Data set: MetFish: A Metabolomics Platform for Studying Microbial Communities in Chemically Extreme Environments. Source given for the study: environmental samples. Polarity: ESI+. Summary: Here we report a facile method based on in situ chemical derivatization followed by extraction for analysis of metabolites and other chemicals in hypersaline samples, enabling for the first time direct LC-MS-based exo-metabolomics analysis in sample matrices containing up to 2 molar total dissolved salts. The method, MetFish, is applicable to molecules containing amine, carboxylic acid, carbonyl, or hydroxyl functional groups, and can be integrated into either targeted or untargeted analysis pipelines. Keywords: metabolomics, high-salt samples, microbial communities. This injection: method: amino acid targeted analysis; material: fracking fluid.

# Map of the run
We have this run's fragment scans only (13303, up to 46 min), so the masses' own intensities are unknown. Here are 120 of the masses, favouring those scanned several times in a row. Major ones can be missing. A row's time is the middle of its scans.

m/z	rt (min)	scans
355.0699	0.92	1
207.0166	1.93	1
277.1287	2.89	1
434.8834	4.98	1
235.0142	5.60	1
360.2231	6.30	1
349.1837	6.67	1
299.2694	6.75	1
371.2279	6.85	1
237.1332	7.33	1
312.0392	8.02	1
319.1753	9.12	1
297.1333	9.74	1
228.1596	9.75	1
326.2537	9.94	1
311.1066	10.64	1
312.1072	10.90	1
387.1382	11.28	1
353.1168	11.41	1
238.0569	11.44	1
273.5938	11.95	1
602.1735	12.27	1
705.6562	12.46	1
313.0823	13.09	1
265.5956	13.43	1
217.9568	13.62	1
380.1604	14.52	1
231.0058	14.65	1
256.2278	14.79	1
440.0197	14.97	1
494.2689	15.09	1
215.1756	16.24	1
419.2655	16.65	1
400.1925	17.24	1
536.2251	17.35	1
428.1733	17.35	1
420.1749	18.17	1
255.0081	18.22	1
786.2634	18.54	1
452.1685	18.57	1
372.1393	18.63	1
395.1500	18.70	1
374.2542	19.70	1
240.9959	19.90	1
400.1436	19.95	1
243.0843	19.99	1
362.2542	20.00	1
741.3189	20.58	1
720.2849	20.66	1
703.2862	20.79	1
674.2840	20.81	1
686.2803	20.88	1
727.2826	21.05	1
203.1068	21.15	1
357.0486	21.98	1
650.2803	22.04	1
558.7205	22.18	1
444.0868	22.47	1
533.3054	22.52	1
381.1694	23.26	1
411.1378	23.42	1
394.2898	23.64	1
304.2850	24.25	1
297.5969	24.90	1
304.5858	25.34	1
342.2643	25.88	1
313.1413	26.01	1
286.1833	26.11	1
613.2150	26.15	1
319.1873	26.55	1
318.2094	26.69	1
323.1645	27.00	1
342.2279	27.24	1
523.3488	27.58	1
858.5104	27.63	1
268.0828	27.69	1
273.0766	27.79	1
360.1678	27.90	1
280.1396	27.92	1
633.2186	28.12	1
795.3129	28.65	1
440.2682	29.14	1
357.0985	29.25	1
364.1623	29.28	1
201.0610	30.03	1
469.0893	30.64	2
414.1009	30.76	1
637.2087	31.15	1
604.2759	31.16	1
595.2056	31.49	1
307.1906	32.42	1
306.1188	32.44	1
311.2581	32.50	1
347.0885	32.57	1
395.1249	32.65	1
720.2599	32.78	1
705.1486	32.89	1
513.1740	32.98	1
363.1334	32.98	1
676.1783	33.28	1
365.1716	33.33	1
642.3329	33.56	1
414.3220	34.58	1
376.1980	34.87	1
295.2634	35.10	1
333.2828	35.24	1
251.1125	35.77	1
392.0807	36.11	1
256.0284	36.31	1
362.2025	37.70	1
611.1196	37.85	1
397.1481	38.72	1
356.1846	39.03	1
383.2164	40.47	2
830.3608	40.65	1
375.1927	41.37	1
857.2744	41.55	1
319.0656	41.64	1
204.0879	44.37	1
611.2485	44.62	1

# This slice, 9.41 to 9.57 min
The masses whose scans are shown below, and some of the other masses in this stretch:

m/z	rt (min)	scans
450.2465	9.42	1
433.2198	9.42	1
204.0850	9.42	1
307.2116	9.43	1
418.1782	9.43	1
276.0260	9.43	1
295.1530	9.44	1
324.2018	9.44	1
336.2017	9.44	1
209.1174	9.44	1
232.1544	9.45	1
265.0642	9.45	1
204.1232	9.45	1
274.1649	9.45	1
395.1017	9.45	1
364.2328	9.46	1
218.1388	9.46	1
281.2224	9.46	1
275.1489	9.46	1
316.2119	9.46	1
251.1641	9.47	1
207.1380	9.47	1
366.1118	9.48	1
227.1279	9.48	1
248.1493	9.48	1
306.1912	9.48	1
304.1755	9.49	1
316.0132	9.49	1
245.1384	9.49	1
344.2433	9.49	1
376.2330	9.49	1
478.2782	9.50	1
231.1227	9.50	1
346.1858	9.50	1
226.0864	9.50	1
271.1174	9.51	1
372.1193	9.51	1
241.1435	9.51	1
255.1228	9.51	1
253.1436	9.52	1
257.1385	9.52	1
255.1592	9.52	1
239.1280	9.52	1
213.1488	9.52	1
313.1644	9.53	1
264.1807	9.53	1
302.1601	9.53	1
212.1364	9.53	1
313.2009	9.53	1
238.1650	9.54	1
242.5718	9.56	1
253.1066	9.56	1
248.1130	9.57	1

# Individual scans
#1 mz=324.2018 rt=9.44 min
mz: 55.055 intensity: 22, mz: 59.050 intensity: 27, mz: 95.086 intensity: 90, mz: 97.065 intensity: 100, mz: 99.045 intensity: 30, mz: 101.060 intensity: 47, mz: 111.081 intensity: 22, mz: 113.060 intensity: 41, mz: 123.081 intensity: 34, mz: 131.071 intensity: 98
Ion C14H30NO7+, likely [M+NH4]+ of C14H26O7; structure open. (p = 0.92).
Annotated peaks:
  131.071 C6H11O3+ (loss of C8H19NO4)
  123.081 C8H11O+
  113.060 C6H9O2+
  111.081 C7H11O+
  101.060 C5H9O2+
  99.045 C5H7O2+
  97.065 C6H9O+
  95.086 C7H11+
  59.050 C3H7O+
  55.055 C4H7+

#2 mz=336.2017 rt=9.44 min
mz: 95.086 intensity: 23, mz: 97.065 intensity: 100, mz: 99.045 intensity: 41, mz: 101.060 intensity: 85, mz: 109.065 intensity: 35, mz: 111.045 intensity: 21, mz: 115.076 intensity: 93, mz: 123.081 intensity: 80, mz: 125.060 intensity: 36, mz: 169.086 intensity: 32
Ion C15H30NO7+, likely [M+NH4]+ of C15H26O7; structure open. (p = 0.89).
Annotated peaks:
  169.086 C9H13O3+
  125.060 C7H9O2+
  123.081 C8H11O+
  115.076 C6H11O2+
  111.045 C6H7O2+
  109.065 C7H9O+
  101.060 C5H9O2+
  99.045 C5H7O2+
  97.065 C6H9O+
  95.086 C7H11+

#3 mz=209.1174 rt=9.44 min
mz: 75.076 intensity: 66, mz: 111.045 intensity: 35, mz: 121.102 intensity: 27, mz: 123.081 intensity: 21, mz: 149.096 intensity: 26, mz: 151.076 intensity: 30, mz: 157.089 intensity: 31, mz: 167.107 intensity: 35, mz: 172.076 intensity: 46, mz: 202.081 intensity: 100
The ion is C12H17O3+. Much of the strong signal is not assigned to this ion.

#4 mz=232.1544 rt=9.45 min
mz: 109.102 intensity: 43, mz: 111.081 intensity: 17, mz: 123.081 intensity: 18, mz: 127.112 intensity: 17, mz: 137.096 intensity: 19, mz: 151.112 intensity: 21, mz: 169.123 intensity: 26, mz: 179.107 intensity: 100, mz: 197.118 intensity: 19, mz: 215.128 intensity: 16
The ion is C11H22NO4+. (p = 1.00).
Annotated peaks:
  197.118 C11H17O3+ (loss of H2O + NH3)
  179.107 C11H15O2+ (loss of 2 H2O + NH3)
  169.123 C10H17O2+ (loss of CH5NO2)
  151.112 C10H15O+
  137.096 C9H13O+
  127.112 C8H15O+ (loss of C3H7NO3)
  123.081 C8H11O+
  111.081 C7H11O+ (loss of C4H11NO3)
  109.102 C8H13+ (loss of C3H9NO4)

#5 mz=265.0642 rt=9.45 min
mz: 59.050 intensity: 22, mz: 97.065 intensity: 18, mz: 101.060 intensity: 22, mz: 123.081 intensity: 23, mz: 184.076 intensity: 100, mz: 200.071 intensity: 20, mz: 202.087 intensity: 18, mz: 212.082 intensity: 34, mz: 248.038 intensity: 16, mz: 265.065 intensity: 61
Precursor loses NH3 to 248.038. Fragments with one fitting formula: 123.081 C8H11O+, 101.060 C5H9O2+, 97.065 C6H9O+, 59.050 C3H7O+.

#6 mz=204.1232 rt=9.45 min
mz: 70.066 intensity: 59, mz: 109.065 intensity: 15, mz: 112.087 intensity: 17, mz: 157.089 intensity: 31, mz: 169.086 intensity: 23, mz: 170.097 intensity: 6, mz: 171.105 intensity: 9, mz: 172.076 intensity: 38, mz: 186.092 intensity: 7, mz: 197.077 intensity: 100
The ion is C9H18NO4+. Much of the strong signal is not assigned to this ion.

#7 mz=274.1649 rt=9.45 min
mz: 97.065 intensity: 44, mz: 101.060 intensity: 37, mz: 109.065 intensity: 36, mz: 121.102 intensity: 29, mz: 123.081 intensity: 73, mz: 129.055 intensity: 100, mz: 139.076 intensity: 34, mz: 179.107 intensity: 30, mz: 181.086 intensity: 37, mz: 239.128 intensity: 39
Ion C13H24NO5+, likely [M+NH4]+ of C13H20O5; structure open. (p = 0.97).
Annotated peaks:
  239.128 C13H19O4+ (loss of H2O + NH3)
  181.086 C10H13O3+
  179.107 C11H15O2+
  139.076 C8H11O2+ (loss of C5H13NO3)
  129.055 C6H9O3+ (loss of C7H15NO2)
  123.081 C8H11O+ (loss of C5H13NO4)
  121.102 C9H13+ (loss of C4H11NO5)
  109.065 C7H9O+ (loss of C6H15NO4)
  101.060 C5H9O2+ (loss of C8H15NO3)
  97.065 C6H9O+ (loss of C7H15NO4)

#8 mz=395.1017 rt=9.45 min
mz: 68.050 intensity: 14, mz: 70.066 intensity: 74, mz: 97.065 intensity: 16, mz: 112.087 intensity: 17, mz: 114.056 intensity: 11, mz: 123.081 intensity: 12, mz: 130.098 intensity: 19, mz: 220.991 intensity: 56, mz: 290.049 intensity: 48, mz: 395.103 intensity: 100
Fragments with one fitting formula: 130.098 C5H12N3O+, 123.081 C8H11O+, 114.056 C5H8NO2+, 112.087 C5H10N3+, 97.065 C6H9O+, 70.066 C4H8N+, 68.050 C4H6N+. Tentative formulas, best first: C19H16ClN6O2+ 0.09.

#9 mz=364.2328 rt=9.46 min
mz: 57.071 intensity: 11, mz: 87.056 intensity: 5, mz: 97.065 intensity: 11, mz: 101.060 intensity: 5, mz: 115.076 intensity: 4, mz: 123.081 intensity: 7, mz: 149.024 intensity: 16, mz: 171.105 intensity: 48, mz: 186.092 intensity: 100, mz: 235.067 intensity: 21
Ion formula probably C17H34NO7+. Another ion of the same compound would help confirm this. (p = 0.64).
Annotated peaks:
  186.092 C12H12NO+
  149.024 C8H5O3+
  123.081 C8H11O+
  115.076 C6H11O2+
  101.060 C5H9O2+
  97.065 C6H9O+
  57.071 C4H9+

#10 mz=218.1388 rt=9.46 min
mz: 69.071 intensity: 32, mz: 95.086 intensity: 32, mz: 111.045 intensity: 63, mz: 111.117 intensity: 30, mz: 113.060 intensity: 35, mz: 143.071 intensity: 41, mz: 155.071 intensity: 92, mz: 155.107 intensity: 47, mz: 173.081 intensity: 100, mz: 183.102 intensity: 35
The ion is C10H20NO4+. (p = 1.00).
Annotated peaks:
  183.102 C10H15O3+ (loss of H2O + NH3)
  173.081 C8H13O4+ (loss of C2H7N)
  155.107 C9H15O2+ (loss of CH5NO2)
  155.071 C8H11O3+
  143.071 C7H11O3+ (loss of C3H9NO)
  113.060 C6H9O2+ (loss of C4H11NO2)
  111.117 C8H15+ (loss of C2H5NO4)
  111.045 C6H7O2+
  95.086 C7H11+ (loss of C3H9NO4)
  69.071 C5H9+ (loss of C5H11NO4)

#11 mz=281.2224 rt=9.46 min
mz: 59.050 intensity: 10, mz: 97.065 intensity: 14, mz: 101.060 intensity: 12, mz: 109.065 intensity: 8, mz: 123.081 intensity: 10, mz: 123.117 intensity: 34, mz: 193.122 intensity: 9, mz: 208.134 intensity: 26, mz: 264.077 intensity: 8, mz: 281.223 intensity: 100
Ion formula probably C16H29N2O2+. (p = 0.57).
Annotated peaks:
  281.223 C16H29N2O2+ precursor
  208.134 C12H18NO2+ (loss of C4H11N)
  123.117 C9H15+ (loss of C7H14N2O2)
  123.081 C8H11O+ (loss of C8H18N2O)
  109.065 C7H9O+ (loss of C9H20N2O)
  101.060 C5H9O2+ (loss of C11H20N2)
  97.065 C6H9O+ (loss of C10H20N2O)
  59.050 C3H7O+

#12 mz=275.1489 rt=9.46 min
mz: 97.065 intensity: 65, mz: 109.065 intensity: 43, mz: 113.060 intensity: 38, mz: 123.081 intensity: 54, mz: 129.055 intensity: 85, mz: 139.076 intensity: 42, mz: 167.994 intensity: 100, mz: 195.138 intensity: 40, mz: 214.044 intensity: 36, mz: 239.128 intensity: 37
Ion formula probably C13H23O6+. Another ion of the same compound would help confirm this. (p = 0.79).
Annotated peaks:
  195.138 C12H19O2+ (loss of CH4O4)
  139.076 C8H11O2+ (loss of C5H12O4)
  129.055 C6H9O3+ (loss of C7H14O3)
  123.081 C8H11O+ (loss of C5H12O5)
  113.060 C6H9O2+ (loss of C7H14O4)
  109.065 C7H9O+ (loss of C6H14O5)
  97.065 C6H9O+ (loss of C7H14O5)

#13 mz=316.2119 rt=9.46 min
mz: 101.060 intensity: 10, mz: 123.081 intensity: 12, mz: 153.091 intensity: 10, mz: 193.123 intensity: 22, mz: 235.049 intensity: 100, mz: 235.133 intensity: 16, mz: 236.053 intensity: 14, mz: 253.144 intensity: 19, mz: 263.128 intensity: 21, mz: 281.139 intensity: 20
Ion formula probably C16H30NO5+. The call may need more than this one scan. Much of the strong signal is not assigned to this ion.

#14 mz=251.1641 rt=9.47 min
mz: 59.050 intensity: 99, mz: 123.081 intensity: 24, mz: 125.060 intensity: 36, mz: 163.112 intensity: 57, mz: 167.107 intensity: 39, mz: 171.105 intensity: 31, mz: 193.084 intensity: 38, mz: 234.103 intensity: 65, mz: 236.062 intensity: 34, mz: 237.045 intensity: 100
Ion formula probably C15H23O3+. (p = 0.78).
Annotated peaks:
  167.107 C10H15O2+ (loss of C5H8O)
  163.112 C11H15O+ (loss of C4H8O2)
  125.060 C7H9O2+ (loss of C8H14O)
  123.081 C8H11O+ (loss of C7H12O2)
  59.050 C3H7O+ (loss of C12H16O2)

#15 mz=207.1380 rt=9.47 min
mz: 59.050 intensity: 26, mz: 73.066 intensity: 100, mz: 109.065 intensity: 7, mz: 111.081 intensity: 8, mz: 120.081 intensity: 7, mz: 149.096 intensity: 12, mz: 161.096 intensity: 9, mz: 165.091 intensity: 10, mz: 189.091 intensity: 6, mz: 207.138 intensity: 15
Ion formula probably C13H19O2+. The call may need more than this one scan. (p = 0.83).
Annotated peaks:
  207.138 C13H19O2+ precursor
  165.091 C10H13O2+ (loss of C3H6)
  161.096 C11H13O+ (loss of C2H6O)
  149.096 C10H13O+ (loss of C3H6O)
  111.081 C7H11O+ (loss of C6H8O)
  109.065 C7H9O+ (loss of C6H10O)
  73.066 C4H9O+ (loss of C9H10O)
  59.050 C3H7O+ (loss of C10H12O)

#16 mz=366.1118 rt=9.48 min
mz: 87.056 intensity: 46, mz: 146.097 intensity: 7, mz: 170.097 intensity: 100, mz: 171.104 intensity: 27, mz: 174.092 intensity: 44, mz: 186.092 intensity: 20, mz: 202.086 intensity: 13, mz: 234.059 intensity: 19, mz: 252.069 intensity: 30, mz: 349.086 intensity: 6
Probably not a sample metabolite as such: calcium adduct ion, CaC12H25N3O5Cl+. (p = 0.50)

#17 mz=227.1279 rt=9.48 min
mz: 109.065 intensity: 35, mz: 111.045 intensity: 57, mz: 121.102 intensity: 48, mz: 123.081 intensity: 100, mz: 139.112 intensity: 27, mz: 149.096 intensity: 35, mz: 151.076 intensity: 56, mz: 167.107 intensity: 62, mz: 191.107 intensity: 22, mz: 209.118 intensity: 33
Ion C12H19O4+, likely [M+H]+ of C12H18O4; structure open. (p = 0.90).
Annotated peaks:
  209.118 C12H17O3+ (loss of H2O)
  191.107 C12H15O2+ (loss of 2 H2O)
  167.107 C10H15O2+ (loss of C2H4O2)
  151.076 C9H11O2+ (loss of C3H8O2)
  149.096 C10H13O+ (loss of C2H6O3)
  139.112 C9H15O+ (loss of C3H4O3)
  123.081 C8H11O+ (loss of C4H8O3)
  121.102 C9H13+ (loss of C3H6O4)
  111.045 C6H7O2+ (loss of C6H12O2)
  109.065 C7H9O+ (loss of C5H10O3)

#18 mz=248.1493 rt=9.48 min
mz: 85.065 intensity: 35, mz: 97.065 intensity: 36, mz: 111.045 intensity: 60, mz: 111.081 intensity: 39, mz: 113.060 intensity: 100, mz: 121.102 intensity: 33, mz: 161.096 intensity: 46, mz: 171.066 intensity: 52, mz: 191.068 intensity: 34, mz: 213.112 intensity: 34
Ion formula probably C11H22NO5+. Another ion of the same compound would help confirm this. (p = 0.65).
Annotated peaks:
  171.066 C8H11O4+
  121.102 C9H13+
  113.060 C6H9O2+ (loss of C5H13NO3)
  111.081 C7H11O+ (loss of C4H11NO4)
  111.045 C6H7O2+
  97.065 C6H9O+ (loss of C5H13NO4)
  85.065 C5H9O+ (loss of C6H13NO4)

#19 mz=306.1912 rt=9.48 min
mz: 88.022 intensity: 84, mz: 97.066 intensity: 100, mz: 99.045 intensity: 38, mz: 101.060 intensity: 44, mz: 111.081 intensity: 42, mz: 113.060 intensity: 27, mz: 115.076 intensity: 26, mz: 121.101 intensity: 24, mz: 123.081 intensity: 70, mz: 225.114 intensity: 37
Ion formula probably C14H28NO6+. (p = 0.56).
Annotated peaks:
  225.114 C12H17O4+
  123.081 C8H11O+
  121.101 C9H13+
  115.076 C6H11O2+ (loss of C8H17NO4)
  113.060 C6H9O2+ (loss of C8H19NO4)
  111.081 C7H11O+ (loss of C7H17NO5)
  101.060 C5H9O2+
  99.045 C5H7O2+
  97.066 C6H9O+

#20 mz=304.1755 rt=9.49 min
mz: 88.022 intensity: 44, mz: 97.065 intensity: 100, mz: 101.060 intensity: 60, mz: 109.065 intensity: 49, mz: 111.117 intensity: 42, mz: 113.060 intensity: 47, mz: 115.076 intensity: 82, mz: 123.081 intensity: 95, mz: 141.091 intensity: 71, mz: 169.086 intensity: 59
Ion C14H26NO6+, likely [M+NH4]+ of C14H22O6; structure open. (p = 0.93).
Annotated peaks:
  169.086 C9H13O3+ (loss of C5H13NO3)
  141.091 C8H13O2+ (loss of C6H13NO4)
  123.081 C8H11O+ (loss of C6H15NO5)
  115.076 C6H11O2+ (loss of C8H15NO4)
  113.060 C6H9O2+ (loss of C8H17NO4)
  111.117 C8H15+ (loss of C6H11NO6)
  109.065 C7H9O+ (loss of C7H17NO5)
  101.060 C5H9O2+
  97.065 C6H9O+

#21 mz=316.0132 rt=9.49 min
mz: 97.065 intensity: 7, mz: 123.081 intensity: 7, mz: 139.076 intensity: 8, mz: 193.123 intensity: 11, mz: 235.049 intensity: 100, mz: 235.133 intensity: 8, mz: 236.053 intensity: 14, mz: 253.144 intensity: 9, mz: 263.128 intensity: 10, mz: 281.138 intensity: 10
Fragments with one fitting formula: 97.065 C6H9O+.

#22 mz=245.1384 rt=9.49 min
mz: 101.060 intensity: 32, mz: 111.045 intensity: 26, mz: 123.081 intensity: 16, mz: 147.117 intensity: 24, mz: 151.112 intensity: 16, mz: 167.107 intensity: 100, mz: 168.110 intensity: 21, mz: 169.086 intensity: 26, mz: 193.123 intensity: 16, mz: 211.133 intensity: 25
Ion formula probably C12H21O5+. (p = 0.78).
Annotated peaks:
  169.086 C9H13O3+ (loss of C3H8O2)
  167.107 C10H15O2+ (loss of C2H6O3)
  151.112 C10H15O+ (loss of C2H6O4)
  147.117 C11H15+
  123.081 C8H11O+ (loss of C4H10O4)
  111.045 C6H7O2+ (loss of C6H14O3)
  101.060 C5H9O2+ (loss of C7H12O3)

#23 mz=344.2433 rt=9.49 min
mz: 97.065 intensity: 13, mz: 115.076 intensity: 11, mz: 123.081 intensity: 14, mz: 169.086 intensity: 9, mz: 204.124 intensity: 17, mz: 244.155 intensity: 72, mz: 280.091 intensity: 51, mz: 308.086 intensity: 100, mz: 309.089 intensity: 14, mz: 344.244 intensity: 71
Fragments with one fitting formula: 123.081 C8H11O+, 115.076 C6H11O2+, 97.065 C6H9O+.

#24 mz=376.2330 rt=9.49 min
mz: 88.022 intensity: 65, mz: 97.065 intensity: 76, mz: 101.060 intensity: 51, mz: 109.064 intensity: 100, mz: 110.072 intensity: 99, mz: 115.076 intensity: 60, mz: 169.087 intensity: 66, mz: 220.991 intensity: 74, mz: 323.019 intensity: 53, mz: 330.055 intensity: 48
Fragments with one fitting formula: 115.076 C6H11O2+, 110.072 C5H8N3+, 101.060 C5H9O2+, 97.065 C6H9O+.

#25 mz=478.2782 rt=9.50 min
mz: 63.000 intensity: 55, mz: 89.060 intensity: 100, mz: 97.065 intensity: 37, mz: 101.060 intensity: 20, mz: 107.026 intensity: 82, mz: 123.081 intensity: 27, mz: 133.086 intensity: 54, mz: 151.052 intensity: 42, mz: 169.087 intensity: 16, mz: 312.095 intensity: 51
Fragments with one fitting formula: 133.086 C6H13O3+, 101.060 C5H9O2+, 97.065 C6H9O+, 89.060 C4H9O2+.

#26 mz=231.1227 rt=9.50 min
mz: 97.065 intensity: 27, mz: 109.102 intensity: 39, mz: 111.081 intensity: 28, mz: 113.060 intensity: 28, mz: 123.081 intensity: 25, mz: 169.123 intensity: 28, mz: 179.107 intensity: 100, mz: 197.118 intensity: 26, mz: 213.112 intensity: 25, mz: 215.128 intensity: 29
Ion formula probably C11H19O5+. (p = 0.81).
Annotated peaks:
  213.112 C11H17O4+ (loss of H2O)
  169.123 C10H17O2+ (loss of CH2O3)
  123.081 C8H11O+ (loss of C3H8O4)
  113.060 C6H9O2+ (loss of C5H10O3)
  111.081 C7H11O+ (loss of C4H8O4)
  109.102 C8H13+ (loss of C3H6O5)
  97.065 C6H9O+ (loss of C5H10O4)

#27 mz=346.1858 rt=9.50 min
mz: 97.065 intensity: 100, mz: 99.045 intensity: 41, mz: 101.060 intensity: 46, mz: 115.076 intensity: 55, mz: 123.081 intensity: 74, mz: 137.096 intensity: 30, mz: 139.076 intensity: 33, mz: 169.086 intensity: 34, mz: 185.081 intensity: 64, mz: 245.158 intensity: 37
Ion C16H28NO7+, likely [M+NH4]+ of C16H24O7; structure open. (p = 0.95).
Annotated peaks:
  185.081 C9H13O4+ (loss of C7H15NO3)
  169.086 C9H13O3+ (loss of C7H15NO4)
  139.076 C8H11O2+
  137.096 C9H13O+
  123.081 C8H11O+
  115.076 C6H11O2+
  101.060 C5H9O2+
  99.045 C5H7O2+
  97.065 C6H9O+

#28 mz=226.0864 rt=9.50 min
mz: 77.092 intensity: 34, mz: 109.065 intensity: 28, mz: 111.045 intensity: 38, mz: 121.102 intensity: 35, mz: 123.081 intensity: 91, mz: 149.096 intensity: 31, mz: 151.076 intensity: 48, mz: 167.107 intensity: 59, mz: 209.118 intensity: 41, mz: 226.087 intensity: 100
Ion formula probably C14H12NO2+. Much of the strong signal is not assigned to this ion.

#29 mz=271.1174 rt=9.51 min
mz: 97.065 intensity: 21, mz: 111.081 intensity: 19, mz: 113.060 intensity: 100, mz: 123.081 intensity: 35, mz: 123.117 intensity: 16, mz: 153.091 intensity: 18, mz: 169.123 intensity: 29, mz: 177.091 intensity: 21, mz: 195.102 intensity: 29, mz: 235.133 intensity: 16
Tentative formulas, best first: C13H19O6+ 0.69. If right, neutral C13H18O6, [M+H]+. Under C13H19O6+: peaks explained: 195.102 C11H15O3+, 177.091 C11H13O2+, 169.123 C10H17O2+, 153.091 C9H13O2+, 123.117 C9H15+, 123.081 C8H11O+, 113.060 C6H9O2+, 111.081 C7H11O+, 97.065 C6H9O+.

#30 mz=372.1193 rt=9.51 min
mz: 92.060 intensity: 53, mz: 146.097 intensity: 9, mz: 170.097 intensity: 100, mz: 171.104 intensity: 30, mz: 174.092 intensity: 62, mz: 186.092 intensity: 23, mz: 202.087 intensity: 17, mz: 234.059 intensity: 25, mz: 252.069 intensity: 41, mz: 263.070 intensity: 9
Fragments with one fitting formula: 146.097 C10H12N+.

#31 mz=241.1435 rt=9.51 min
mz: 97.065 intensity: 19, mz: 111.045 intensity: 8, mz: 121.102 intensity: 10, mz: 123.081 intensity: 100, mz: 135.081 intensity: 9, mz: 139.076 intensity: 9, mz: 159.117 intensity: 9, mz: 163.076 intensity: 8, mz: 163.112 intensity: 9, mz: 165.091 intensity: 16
Ion C13H21O4+, likely [M+H]+ of C13H20O4; structure open. (p = 0.95).
Annotated peaks:
  165.091 C10H13O2+ (loss of C3H8O2)
  163.112 C11H15O+ (loss of C2H6O3)
  163.076 C10H11O2+
  159.117 C12H15+
  139.076 C8H11O2+ (loss of C5H10O2)
  135.081 C9H11O+ (loss of C4H10O3)
  123.081 C8H11O+ (loss of C5H10O3)
  121.102 C9H13+ (loss of C4H8O4)
  111.045 C6H7O2+ (loss of C7H14O2)
  97.065 C6H9O+ (loss of C7H12O3)

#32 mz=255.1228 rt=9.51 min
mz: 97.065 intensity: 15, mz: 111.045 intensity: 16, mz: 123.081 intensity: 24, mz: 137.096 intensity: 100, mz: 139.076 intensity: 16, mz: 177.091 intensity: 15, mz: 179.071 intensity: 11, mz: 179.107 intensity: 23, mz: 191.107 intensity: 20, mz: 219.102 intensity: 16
Ion C13H19O5+, likely [M+H]+ of C13H18O5; structure open. (p = 0.92).
Annotated peaks:
  219.102 C13H15O3+ (loss of 2 H2O)
  191.107 C12H15O2+ (loss of CH2O2 + H2O)
  179.107 C11H15O2+ (loss of C2H4O3)
  179.071 C10H11O3+ (loss of C3H8O2)
  177.091 C11H13O2+ (loss of C2H6O3)
  139.076 C8H11O2+ (loss of C5H8O3)
  137.096 C9H13O+ (loss of C4H6O4)
  123.081 C8H11O+ (loss of C5H8O4)
  111.045 C6H7O2+ (loss of C7H12O3)
  97.065 C6H9O+ (loss of C7H10O4)

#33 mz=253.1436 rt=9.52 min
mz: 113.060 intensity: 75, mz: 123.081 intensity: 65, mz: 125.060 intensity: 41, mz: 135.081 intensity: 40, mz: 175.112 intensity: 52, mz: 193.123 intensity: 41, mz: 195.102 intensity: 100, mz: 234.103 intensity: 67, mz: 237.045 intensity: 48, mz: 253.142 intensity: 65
Precursor loses C2H4O2 to 193.123. Fragments with one fitting formula: 123.081 C8H11O+, 113.060 C6H9O2+.

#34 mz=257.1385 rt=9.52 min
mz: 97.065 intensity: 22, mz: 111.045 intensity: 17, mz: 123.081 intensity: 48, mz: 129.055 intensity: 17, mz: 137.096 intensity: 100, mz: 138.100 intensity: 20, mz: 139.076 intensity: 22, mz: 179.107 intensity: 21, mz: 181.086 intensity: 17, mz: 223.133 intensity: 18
Ion C13H21O5+, likely [M+H]+ of C13H20O5; structure open. (p = 0.89).
Annotated peaks:
  181.086 C10H13O3+ (loss of C3H8O2)
  179.107 C11H15O2+ (loss of C2H6O3)
  139.076 C8H11O2+ (loss of C5H10O3)
  137.096 C9H13O+ (loss of C4H8O4)
  129.055 C6H9O3+ (loss of C7H12O2)
  123.081 C8H11O+ (loss of C5H10O4)
  111.045 C6H7O2+ (loss of C7H14O3)
  97.065 C6H9O+ (loss of C7H12O4)

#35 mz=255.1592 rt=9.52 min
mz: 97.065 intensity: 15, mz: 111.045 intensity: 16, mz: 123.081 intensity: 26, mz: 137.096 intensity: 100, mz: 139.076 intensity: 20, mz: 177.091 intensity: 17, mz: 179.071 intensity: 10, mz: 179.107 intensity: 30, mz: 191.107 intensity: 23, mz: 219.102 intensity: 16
Ion C14H23O4+, likely [M+H]+ of C14H22O4; structure open. (p = 0.86).
Annotated peaks:
  191.107 C12H15O2+
  179.107 C11H15O2+ (loss of C3H8O2)
  177.091 C11H13O2+
  139.076 C8H11O2+ (loss of C6H12O2)
  137.096 C9H13O+ (loss of C5H10O3)
  123.081 C8H11O+ (loss of C6H12O3)
  111.045 C6H7O2+ (loss of C8H16O2)
  97.065 C6H9O+ (loss of C8H14O3)

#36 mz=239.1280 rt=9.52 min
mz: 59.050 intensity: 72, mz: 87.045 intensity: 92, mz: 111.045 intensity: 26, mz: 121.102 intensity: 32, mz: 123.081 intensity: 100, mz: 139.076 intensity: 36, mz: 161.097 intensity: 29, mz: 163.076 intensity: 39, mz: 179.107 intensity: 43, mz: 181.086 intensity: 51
The ion is C13H19O4+. (p = 0.99).
Annotated peaks:
  181.086 C10H13O3+ (loss of C3H6O)
  179.107 C11H15O2+ (loss of C2H4O2)
  163.076 C10H11O2+ (loss of C3H8O2)
  161.097 C11H13O+ (loss of C2H6O3)
  139.076 C8H11O2+ (loss of C5H8O2)
  123.081 C8H11O+ (loss of C5H8O3)
  121.102 C9H13+ (loss of C4H6O4)
  111.045 C6H7O2+ (loss of C7H12O2)
  87.045 C4H7O2+ (loss of C9H12O2)
  59.050 C3H7O+ (loss of C10H12O3)

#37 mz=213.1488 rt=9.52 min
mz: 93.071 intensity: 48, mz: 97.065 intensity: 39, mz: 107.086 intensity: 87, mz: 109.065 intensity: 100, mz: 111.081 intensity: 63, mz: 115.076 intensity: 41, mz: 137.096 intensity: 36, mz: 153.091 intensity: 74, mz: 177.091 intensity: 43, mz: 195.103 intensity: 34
Ion C12H21O3+, likely [M+H]+ of C12H20O3; structure open. (p = 0.87).
Annotated peaks:
  153.091 C9H13O2+ (loss of C3H8O)
  137.096 C9H13O+ (loss of C3H8O2)
  115.076 C6H11O2+ (loss of C6H10O)
  111.081 C7H11O+ (loss of C5H10O2)
  109.065 C7H9O+ (loss of C5H12O2)
  107.086 C8H11+ (loss of C4H10O3)
  97.065 C6H9O+ (loss of C6H12O2)
  93.071 C7H9+ (loss of C5H12O3)

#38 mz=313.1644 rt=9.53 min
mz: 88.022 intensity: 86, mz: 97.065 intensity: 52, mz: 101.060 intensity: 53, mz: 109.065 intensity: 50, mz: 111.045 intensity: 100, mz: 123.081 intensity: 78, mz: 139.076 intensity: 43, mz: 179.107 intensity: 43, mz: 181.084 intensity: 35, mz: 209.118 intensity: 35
Ion formula probably C16H25O6+. The call may need more than this one scan. (p = 0.59).
Annotated peaks:
  209.118 C12H17O3+ (loss of C4H8O3)
  179.107 C11H15O2+ (loss of C5H10O4)
  139.076 C8H11O2+ (loss of C8H14O4)
  123.081 C8H11O+ (loss of C8H14O5)
  111.045 C6H7O2+
  109.065 C7H9O+
  101.060 C5H9O2+
  97.065 C6H9O+

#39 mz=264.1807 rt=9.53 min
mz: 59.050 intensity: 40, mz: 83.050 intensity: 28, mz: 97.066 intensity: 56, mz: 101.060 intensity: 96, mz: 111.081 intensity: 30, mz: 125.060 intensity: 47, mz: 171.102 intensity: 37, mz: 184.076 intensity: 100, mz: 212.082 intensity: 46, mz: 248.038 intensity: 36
Fragments with one fitting formula: 101.060 C5H9O2+, 59.050 C3H7O+.

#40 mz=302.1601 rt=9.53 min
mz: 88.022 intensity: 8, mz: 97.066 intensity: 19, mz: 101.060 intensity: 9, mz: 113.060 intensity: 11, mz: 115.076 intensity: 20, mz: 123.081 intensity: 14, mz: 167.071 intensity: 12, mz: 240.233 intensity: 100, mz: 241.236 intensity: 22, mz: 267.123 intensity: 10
Ion C14H24NO6+, likely [M+NH4]+ of C14H20O6; structure open. Much of the strong signal is not assigned to this ion.

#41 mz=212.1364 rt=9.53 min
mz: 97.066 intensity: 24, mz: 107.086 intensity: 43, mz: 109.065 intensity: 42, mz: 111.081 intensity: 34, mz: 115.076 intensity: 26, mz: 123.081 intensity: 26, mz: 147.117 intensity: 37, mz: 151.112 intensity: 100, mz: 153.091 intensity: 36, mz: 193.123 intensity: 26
Ion C12H19O3+, likely [M+H]+ of C12H18O3; structure open. The selected precursor is its M+1 isotope peak. (p = 0.82)

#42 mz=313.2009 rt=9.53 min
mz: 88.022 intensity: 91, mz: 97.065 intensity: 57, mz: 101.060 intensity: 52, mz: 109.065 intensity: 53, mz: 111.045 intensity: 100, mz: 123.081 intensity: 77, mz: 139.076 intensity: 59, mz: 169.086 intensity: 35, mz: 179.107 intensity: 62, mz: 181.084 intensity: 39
Fragments with one fitting formula: 123.081 C8H11O+, 111.045 C6H7O2+, 109.065 C7H9O+, 101.060 C5H9O2+, 97.065 C6H9O+.

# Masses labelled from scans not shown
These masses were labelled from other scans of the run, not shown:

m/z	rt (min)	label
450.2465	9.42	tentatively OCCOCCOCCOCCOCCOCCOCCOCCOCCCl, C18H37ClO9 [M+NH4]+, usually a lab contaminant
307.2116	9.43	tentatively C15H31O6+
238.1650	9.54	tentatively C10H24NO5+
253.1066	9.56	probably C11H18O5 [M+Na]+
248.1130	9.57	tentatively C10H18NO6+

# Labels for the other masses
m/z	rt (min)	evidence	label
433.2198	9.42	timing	probably [M+H]+ of the molecule that gives 450.2465 (tentatively OCCOCCOCCOCCOCCOCCOCCOCCOCCCl), usually a lab contaminant
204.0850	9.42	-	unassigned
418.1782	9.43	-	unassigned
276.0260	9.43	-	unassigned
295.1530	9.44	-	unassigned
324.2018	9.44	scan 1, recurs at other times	probably C14H26O7 [M+NH4]+ (perhaps background, or a peak's tail)
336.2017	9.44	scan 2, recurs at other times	probably C15H26O7 [M+NH4]+ (perhaps background, or a peak's tail)
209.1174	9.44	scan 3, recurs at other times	probably C12H17O3+ (the spectrum may be mixed) (perhaps background, or a peak's tail)
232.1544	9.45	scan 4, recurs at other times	C11H22NO4+ (perhaps background, or a peak's tail)
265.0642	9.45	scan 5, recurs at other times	unassigned (perhaps background, or a peak's tail)
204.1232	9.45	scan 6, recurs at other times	probably C9H18NO4+ (the spectrum may be mixed) (perhaps background, or a peak's tail)
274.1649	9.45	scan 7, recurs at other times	probably C13H20O5 [M+NH4]+ (perhaps background, or a peak's tail)
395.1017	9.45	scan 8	unassigned
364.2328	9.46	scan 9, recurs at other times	tentatively C17H34NO7+ (perhaps background, or a peak's tail)
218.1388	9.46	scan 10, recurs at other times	C10H20NO4+ (perhaps background, or a peak's tail)
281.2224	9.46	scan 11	tentatively C16H29N2O2+
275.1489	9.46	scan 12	tentatively C13H23O6+
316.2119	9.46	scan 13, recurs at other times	tentatively C16H30NO5+ (the spectrum may be mixed) (perhaps background, or a peak's tail)
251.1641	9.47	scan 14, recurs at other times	tentatively C15H23O3+ (perhaps background, or a peak's tail)
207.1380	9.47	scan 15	tentatively C13H19O2+
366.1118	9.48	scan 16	probably a calcium adduct ion
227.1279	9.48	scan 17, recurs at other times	probably C12H18O4 [M+H]+ (perhaps background, or a peak's tail)
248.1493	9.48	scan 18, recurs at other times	tentatively C11H22NO5+ (perhaps background, or a peak's tail)
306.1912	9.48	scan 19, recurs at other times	tentatively C14H28NO6+ (perhaps background, or a peak's tail)
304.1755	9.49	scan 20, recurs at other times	probably C14H22O6 [M+NH4]+ (perhaps background, or a peak's tail)
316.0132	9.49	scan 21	unassigned
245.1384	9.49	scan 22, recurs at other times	tentatively C12H21O5+ (perhaps background, or a peak's tail)
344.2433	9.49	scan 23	unassigned
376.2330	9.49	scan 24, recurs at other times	unassigned (perhaps background, or a peak's tail)
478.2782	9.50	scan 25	unassigned
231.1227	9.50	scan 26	tentatively C11H19O5+
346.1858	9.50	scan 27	probably C16H24O7 [M+NH4]+
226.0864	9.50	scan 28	tentatively C14H12NO2+ (the spectrum may be mixed)
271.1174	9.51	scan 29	unassigned
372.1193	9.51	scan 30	unassigned
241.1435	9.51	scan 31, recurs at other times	probably C13H20O4 [M+H]+ (perhaps background, or a peak's tail)
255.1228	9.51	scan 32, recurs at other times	probably C13H18O5 [M+H]+ (perhaps background, or a peak's tail)
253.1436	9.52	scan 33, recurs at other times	unassigned (perhaps background, or a peak's tail)
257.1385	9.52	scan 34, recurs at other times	probably C13H20O5 [M+H]+ (perhaps background, or a peak's tail)
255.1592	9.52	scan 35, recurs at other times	probably C14H22O4 [M+H]+ (perhaps background, or a peak's tail)
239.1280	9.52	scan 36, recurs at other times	C13H19O4+ (perhaps background, or a peak's tail)
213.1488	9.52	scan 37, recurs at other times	probably C12H20O3 [M+H]+ (perhaps background, or a peak's tail)
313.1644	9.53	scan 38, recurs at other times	tentatively C16H25O6+ (perhaps background, or a peak's tail)
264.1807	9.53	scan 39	unassigned
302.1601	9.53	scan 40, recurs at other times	probably C14H20O6 [M+NH4]+ (the spectrum may be mixed) (perhaps background, or a peak's tail)
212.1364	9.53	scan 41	perhaps an isotope peak of C12H19O3+
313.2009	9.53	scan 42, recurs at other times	unassigned (perhaps background, or a peak's tail)
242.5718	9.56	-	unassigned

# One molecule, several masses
- At 9.42 min, 2 masses probably come from one molecule, tentatively OCCOCCOCCOCCOCCOCCOCCOCCOCCCl (C18H37ClO9), usually a lab contaminant: 450.2465 [M+NH4]+ and 433.2198 [M+H]+.